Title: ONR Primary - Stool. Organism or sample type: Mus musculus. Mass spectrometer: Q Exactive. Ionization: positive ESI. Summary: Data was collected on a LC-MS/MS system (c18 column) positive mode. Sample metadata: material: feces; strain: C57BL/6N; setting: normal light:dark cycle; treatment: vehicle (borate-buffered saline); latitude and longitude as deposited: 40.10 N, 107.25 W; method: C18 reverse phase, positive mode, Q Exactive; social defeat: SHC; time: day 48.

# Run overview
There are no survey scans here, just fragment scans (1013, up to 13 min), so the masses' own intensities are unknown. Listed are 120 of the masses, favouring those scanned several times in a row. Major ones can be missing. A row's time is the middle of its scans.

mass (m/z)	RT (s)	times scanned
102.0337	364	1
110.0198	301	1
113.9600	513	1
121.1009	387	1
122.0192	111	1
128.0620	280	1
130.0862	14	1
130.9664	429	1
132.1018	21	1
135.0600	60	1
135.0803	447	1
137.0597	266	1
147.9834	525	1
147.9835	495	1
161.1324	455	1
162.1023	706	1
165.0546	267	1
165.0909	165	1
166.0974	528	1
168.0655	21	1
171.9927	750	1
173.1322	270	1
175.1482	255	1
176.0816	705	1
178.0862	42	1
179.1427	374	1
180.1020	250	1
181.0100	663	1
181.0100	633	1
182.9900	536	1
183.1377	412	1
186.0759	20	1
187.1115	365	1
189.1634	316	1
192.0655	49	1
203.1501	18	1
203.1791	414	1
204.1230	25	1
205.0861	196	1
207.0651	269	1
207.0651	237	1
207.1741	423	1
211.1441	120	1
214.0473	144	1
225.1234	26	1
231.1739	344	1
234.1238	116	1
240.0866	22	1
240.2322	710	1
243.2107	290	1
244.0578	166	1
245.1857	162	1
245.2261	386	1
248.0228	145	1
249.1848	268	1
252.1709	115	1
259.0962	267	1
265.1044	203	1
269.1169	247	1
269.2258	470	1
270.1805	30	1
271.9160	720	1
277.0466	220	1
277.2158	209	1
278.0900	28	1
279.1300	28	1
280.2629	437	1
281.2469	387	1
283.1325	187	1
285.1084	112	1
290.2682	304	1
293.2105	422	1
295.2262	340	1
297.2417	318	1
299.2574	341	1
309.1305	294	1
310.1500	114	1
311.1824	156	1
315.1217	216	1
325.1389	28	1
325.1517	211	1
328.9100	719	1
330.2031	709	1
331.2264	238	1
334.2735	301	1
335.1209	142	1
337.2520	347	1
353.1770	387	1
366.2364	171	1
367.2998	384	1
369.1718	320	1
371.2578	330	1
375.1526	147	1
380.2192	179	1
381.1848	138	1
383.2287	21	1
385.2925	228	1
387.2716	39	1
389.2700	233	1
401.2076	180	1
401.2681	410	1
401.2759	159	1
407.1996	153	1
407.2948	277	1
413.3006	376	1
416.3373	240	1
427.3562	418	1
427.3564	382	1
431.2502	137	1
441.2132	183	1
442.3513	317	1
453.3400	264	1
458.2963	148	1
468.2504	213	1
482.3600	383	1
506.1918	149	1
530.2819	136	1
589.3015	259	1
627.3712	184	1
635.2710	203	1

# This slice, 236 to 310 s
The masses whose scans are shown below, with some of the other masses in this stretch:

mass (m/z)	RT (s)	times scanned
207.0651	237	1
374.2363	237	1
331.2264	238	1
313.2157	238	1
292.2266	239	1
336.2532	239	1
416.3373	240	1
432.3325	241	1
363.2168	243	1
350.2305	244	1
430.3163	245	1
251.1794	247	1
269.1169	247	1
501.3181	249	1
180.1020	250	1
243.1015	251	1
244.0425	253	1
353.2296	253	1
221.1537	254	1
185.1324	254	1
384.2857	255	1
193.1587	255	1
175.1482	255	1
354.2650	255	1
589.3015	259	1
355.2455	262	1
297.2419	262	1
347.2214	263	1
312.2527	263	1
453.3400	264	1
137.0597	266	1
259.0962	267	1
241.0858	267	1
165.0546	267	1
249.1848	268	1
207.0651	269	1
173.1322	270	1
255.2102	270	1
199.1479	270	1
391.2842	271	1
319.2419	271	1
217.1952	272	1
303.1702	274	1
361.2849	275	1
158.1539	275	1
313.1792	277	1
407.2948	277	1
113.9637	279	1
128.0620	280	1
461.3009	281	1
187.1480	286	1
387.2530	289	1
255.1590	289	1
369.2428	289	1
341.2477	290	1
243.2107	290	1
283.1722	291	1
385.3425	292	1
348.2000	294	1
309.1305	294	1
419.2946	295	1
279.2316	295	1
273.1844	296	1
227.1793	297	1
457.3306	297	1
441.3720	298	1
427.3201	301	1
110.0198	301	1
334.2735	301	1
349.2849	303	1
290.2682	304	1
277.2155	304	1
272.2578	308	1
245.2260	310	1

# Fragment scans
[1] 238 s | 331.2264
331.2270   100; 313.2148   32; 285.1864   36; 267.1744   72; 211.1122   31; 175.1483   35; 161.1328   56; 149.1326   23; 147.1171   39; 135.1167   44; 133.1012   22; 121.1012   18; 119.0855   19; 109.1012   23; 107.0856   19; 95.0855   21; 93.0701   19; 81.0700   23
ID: The ion is C21H31O3+.

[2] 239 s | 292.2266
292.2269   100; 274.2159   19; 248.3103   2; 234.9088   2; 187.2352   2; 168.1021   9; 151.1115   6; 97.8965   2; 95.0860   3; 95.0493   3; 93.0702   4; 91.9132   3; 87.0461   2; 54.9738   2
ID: The ion is C18H30NO2+.

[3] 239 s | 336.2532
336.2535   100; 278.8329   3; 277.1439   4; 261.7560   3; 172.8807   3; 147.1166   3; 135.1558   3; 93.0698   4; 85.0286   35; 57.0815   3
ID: The ion is C20H34NO3+.

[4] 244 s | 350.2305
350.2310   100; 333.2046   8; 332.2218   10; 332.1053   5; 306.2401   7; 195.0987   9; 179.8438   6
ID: Losses from the precursor: NH3 to 333.2046, CO2 to 306.2401. Tentative composition C18H33NNaO4+. A better scan would help confirm this.

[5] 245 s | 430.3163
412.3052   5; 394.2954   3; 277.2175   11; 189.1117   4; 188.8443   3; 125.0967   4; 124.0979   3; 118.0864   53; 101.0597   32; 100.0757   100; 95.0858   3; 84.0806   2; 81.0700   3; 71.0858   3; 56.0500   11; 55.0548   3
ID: Formula only (level 4): C23H43NO6, [M+H]+.

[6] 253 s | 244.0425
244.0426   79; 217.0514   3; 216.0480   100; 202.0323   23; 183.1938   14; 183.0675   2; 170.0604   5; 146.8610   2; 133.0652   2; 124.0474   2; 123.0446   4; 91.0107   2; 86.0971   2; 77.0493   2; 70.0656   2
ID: The ion is C13H10NO2S+.

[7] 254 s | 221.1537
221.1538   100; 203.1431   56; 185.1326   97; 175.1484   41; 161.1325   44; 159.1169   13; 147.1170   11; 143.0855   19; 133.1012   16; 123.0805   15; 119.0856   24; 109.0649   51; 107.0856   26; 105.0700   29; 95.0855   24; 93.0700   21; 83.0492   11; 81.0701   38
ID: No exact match. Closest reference: Valerenic acid, CC(=CC1CCC(C)C2CCC(C)=C12)C(=O)O ([M+H]+ 235.1693), shifted by -14.0157 (-CH2). Likely C14H20O2, observed as [M+H]+. Reads as one CH2 fewer (demethylated form or lower homolog). The scaffold is a hypothesis.

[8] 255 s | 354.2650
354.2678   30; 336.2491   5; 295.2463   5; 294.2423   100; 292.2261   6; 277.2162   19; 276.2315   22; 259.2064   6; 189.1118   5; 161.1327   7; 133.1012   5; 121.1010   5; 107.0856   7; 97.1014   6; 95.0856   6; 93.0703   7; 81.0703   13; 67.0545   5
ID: The ion is C20H36NO4+.

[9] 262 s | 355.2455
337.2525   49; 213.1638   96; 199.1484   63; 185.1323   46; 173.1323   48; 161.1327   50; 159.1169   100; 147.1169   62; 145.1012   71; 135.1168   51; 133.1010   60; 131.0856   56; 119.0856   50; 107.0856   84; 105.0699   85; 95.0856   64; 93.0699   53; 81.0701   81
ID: Formula only (level 4): C20H34O5, [M+H]+.

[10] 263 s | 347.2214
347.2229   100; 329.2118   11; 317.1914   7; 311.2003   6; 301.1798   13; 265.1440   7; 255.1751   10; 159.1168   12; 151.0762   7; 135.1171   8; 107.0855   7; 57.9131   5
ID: The ion is C21H31O4+.

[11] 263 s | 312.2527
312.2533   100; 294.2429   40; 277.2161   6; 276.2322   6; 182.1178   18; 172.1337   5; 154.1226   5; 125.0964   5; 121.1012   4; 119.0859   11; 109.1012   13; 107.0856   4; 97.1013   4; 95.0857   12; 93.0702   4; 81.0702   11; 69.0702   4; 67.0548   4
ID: Tentative composition C18H34NO3+.

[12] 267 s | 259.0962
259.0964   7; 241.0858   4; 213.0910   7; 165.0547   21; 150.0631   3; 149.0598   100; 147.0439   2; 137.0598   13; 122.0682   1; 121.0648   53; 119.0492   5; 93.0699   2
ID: Best structure, with high confidence: O-Desmethylangolensin, CC(C(=O)c1ccc(O)cc1O)c1ccc(O)cc1 (C15H14O4, [M+H]+). Class: Stilbenes.
Structure candidates for C15H14O4 [M+H]+, most likely first: O-Desmethylangolensin, CC(C(=O)c1ccc(O)cc1O)c1ccc(O)cc1 0.97; other 0.03

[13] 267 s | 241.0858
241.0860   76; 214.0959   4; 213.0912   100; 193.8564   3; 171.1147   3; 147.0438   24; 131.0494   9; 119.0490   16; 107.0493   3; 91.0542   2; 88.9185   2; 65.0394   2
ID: Comes out with scan 12, and the two masses fit one molecule, C15H14O4, as [M+H]+ there and [M+H-H2O]+ here. So this ion is probably C15H13O3+.
Structure candidates, most likely first: Phenoxodiol, Oc1ccc(C2=Cc3ccc(O)cc3OC2)cc1 as [M+H]+ 0.23; 2,2-bis(4-hydroxyphenyl)propanoic acid, CC(C(=O)O)(c1ccc(O)cc1)c1ccc(O)cc1 as [M+H-H2O]+ 0.10; C=C(C(=O)c1ccc(O)cc1)c1ccc(O)cc1 as [M+H]+ (in silico) 0.07; O-Desmethylangolensin, CC(C(=O)c1ccc(O)cc1O)c1ccc(O)cc1 as [M+H-H2O]+ 0.06; other 0.54

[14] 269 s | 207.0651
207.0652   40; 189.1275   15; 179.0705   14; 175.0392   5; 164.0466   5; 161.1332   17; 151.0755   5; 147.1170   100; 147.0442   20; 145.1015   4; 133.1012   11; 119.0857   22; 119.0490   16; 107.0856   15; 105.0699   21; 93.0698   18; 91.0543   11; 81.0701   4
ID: Losses from the precursor: CO to 179.0705, C2H4O2 to 147.0442. Ion C11H11O4+, likely [M+H]+ of C11H10O4; structure open.

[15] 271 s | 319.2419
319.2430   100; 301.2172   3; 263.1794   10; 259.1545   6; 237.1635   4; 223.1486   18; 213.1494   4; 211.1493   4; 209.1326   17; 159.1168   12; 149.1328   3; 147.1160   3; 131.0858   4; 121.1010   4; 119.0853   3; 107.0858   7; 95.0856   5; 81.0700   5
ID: Losses from the precursor: C4H8 to 263.1794. Tentative composition C24H31+.

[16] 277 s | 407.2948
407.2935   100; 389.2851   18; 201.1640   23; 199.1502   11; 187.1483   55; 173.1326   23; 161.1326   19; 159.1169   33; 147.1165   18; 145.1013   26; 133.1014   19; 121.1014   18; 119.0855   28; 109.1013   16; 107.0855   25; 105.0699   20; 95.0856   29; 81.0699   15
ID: The ion is best explained as C28H39O2+.

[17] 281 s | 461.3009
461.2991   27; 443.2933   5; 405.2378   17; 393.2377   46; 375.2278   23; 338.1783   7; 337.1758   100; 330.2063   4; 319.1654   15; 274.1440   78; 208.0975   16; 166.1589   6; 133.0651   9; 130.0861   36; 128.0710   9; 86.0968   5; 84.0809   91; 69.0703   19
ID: Ion C26H41N2O5+, likely [M+H]+ of C26H40N2O5; structure open.

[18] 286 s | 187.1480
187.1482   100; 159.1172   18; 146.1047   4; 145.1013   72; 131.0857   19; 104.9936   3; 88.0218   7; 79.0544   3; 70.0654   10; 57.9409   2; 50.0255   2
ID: Losses from the precursor: C2H4 to 159.1172, C3H6 to 145.1013, C4H8 to 131.0857. Low-mass fragments fit 159.1172 C12H15+, 145.1013 C11H13+, 131.0857 C10H11+.

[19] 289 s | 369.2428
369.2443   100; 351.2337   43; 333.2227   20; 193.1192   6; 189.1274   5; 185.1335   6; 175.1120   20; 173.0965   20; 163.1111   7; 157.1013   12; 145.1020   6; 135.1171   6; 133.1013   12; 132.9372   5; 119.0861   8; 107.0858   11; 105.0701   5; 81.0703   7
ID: The ion is C24H33O3+. Class: Steroids and steroid derivatives.

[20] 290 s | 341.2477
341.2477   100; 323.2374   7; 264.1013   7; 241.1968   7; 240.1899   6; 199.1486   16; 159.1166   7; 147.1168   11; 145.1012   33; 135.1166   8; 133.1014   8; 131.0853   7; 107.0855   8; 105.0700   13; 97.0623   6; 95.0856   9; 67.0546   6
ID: Tentative composition C23H33O2+. Class: Steroids and steroid derivatives.

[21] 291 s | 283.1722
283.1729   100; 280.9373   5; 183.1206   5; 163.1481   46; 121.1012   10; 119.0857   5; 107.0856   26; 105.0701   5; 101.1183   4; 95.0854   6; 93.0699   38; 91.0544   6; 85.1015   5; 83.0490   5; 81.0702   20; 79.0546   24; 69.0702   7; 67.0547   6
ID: Low-mass fragments fit 163.1481 C12H19+, 107.0856 C8H11+, 93.0699 C7H9+, 81.0702 C6H9+, 79.0546 C6H7+. Formula candidates: C16H27O2S+ 0.79.

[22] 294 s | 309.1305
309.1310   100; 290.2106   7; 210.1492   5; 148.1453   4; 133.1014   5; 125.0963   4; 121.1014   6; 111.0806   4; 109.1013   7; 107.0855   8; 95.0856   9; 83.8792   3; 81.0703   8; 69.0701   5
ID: Tentative composition C11H21N2O8+. This spectrum alone may not be enough to confirm it.
Structure candidates for C11H20N2O8 [M+H]+, most likely first: NC(=O)CCC(NCC(=O)C(O)C(O)C(O)CO)C(=O)O 0.34; other 0.66

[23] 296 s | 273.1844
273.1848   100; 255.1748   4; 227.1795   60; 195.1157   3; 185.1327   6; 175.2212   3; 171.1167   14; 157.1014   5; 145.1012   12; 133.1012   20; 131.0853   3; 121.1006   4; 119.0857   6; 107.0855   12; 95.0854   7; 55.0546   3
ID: The ion is C18H25O2+.
Structure candidates for C18H24O2 [M+H]+, most likely first: C=C1CC23CC1CCC2C12CCCC(C)(C(=O)O1)C2C3 (in silico) 0.06; O=C(O)C12CCCC1C1CCC3=CCCCC3=C1CC2 0.04; CC12CCC3C(CC=C4C=CCCC43C)C1COC2=O 0.03; C=C1CCCC2(C)CC3OC(=O)C4(CC45CC5)C3CC12 0.03; other 0.84

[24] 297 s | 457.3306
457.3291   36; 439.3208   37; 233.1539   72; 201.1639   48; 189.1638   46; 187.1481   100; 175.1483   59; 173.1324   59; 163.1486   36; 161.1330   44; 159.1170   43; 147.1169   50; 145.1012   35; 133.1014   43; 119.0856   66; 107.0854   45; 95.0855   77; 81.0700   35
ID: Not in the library, but it fragments like Platanic acid (CC(=O)C1CCC2(C(=O)O)CCC3(C)C(CCC4C5(C)CCC(O)C(C)(C)C5CCC43C)C12) offset by -2.0157 = -H2. Ion C29H45O4+, neutral C29H44O4. Suggests two fewer hydrogens (one more ring or double bond). The formula is firmer than the structure.

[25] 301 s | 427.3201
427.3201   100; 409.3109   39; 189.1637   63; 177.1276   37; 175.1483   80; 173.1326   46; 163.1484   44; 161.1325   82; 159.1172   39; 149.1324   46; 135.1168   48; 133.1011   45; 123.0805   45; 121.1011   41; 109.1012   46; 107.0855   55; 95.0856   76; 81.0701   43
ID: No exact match. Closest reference: Obeticholic acid, CCC1C(O)C2C3CCC(C(C)CCC(=O)O)C3(C)CCC2C2(C)CCC(O)CC12 ([M+H-2H2O]+ 385.3101), shifted by +42.0106 (+C2H2O). That gives C28H43O3+. Suggests an acetyl group added. The formula is firmer than the structure.

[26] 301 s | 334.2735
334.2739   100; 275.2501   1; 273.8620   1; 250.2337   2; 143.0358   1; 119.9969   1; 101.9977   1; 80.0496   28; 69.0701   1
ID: The ion is C21H36NO2+.

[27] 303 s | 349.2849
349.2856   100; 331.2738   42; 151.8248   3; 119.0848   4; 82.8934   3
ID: The ion is C21H37N2O2+.
Structure candidates for C21H33NO2 [M+NH4]+, most likely first: 15alpha-hydroxyholamine, CC(=O)C1CC(O)C2C3CC=C4CC(N)CCC4(C)C3CCC12C 0.05; CC12CCC(O)CC1=CCC1C2CCC2(C)C1CCC2(O)C1CN1 0.03; CC(=O)C1C(N)CC2C3CC=C4CC(O)CCC4(C)C3CCC21C 0.03; other 0.89

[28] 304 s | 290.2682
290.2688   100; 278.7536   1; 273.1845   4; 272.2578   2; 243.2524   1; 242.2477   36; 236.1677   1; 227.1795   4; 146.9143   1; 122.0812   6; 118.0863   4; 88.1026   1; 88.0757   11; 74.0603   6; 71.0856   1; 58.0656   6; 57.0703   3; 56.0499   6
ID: The ion is C16H36NO3+. Class: Organonitrogen compounds.

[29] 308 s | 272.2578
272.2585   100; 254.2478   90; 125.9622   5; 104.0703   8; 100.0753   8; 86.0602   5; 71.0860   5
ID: Ion C16H34NO2+, likely [M+H]+ of C16H33NO2; structure open.
Structure candidates for C16H33NO2 [M+H]+, most likely first: CCCCCCCCCCCCN1CCOC(O)C1 (in silico) 0.11; other 0.89

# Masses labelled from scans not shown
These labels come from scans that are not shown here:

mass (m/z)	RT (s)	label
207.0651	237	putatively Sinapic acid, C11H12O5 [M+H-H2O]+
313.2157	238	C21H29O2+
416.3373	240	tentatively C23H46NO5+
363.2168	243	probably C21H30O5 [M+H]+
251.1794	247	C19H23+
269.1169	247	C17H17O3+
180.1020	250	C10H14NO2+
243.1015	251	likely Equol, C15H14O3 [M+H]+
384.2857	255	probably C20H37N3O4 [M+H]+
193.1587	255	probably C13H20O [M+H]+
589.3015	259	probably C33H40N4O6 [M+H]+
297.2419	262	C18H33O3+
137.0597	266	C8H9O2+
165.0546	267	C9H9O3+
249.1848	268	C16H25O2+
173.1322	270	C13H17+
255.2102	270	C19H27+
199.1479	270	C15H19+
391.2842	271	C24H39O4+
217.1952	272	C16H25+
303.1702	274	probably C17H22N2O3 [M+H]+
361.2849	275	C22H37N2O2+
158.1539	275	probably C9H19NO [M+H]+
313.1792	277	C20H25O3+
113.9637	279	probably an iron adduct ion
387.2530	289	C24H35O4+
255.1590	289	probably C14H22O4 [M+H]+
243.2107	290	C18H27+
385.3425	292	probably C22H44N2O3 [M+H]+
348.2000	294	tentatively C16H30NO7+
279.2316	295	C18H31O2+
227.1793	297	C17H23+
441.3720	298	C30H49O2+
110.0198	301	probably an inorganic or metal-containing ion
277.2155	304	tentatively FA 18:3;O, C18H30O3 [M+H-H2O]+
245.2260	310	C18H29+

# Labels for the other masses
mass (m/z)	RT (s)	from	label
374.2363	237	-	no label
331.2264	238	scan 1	C21H31O3+
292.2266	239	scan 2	C18H30NO2+
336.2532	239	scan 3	C20H34NO3+
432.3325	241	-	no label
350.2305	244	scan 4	tentatively C18H33NNaO4+
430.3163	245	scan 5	probably C23H43NO6 [M+H]+
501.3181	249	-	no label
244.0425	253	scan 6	C13H10NO2S+
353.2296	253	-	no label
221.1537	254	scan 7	probably C14H20O2 [M+H]+
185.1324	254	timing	probably [M+H-2H2O]+ of the molecule that gives 221.1537 (C14H20O2)
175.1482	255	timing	probably [M+H-H2O]+ of the molecule that gives 193.1587 (C13H20O)
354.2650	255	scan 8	C20H36NO4+
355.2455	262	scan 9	probably C20H34O5 [M+H]+
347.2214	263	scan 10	C21H31O4+
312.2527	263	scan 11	tentatively C18H34NO3+
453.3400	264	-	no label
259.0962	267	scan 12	O-Desmethylangolensin, C15H14O4 [M+H]+
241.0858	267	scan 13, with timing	probably [M+H-H2O]+ of the molecule that gives 259.0962 (O-Desmethylangolensin)
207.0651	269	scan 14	probably C11H10O4 [M+H]+
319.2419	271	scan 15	tentatively C24H31+
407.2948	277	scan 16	C28H39O2+
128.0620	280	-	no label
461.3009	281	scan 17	probably C26H40N2O5 [M+H]+
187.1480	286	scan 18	no label
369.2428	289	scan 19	C24H33O3+
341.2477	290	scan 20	tentatively C23H33O2+
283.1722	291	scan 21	no label
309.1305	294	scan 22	tentatively C11H21N2O8+
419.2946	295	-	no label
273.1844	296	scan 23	C18H25O2+
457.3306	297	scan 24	C29H45O4+
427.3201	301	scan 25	C28H43O3+
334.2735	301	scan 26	C21H36NO2+
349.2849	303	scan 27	C21H37N2O2+
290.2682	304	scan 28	C16H36NO3+
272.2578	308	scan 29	probably C16H33NO2 [M+H]+

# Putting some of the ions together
- At 254 s, 2 masses probably come from one molecule, C14H20O2: 221.1537 [M+H]+ and 185.1324 [M+H-2H2O]+.
- At 255 s, 2 masses probably come from one molecule, C13H20O: 193.1587 [M+H]+ and 175.1482 [M+H-H2O]+.
- At 267 s, 2 masses probably come from one molecule, O-Desmethylangolensin (C15H14O4): 259.0962 [M+H]+ and 241.0858 [M+H-H2O]+.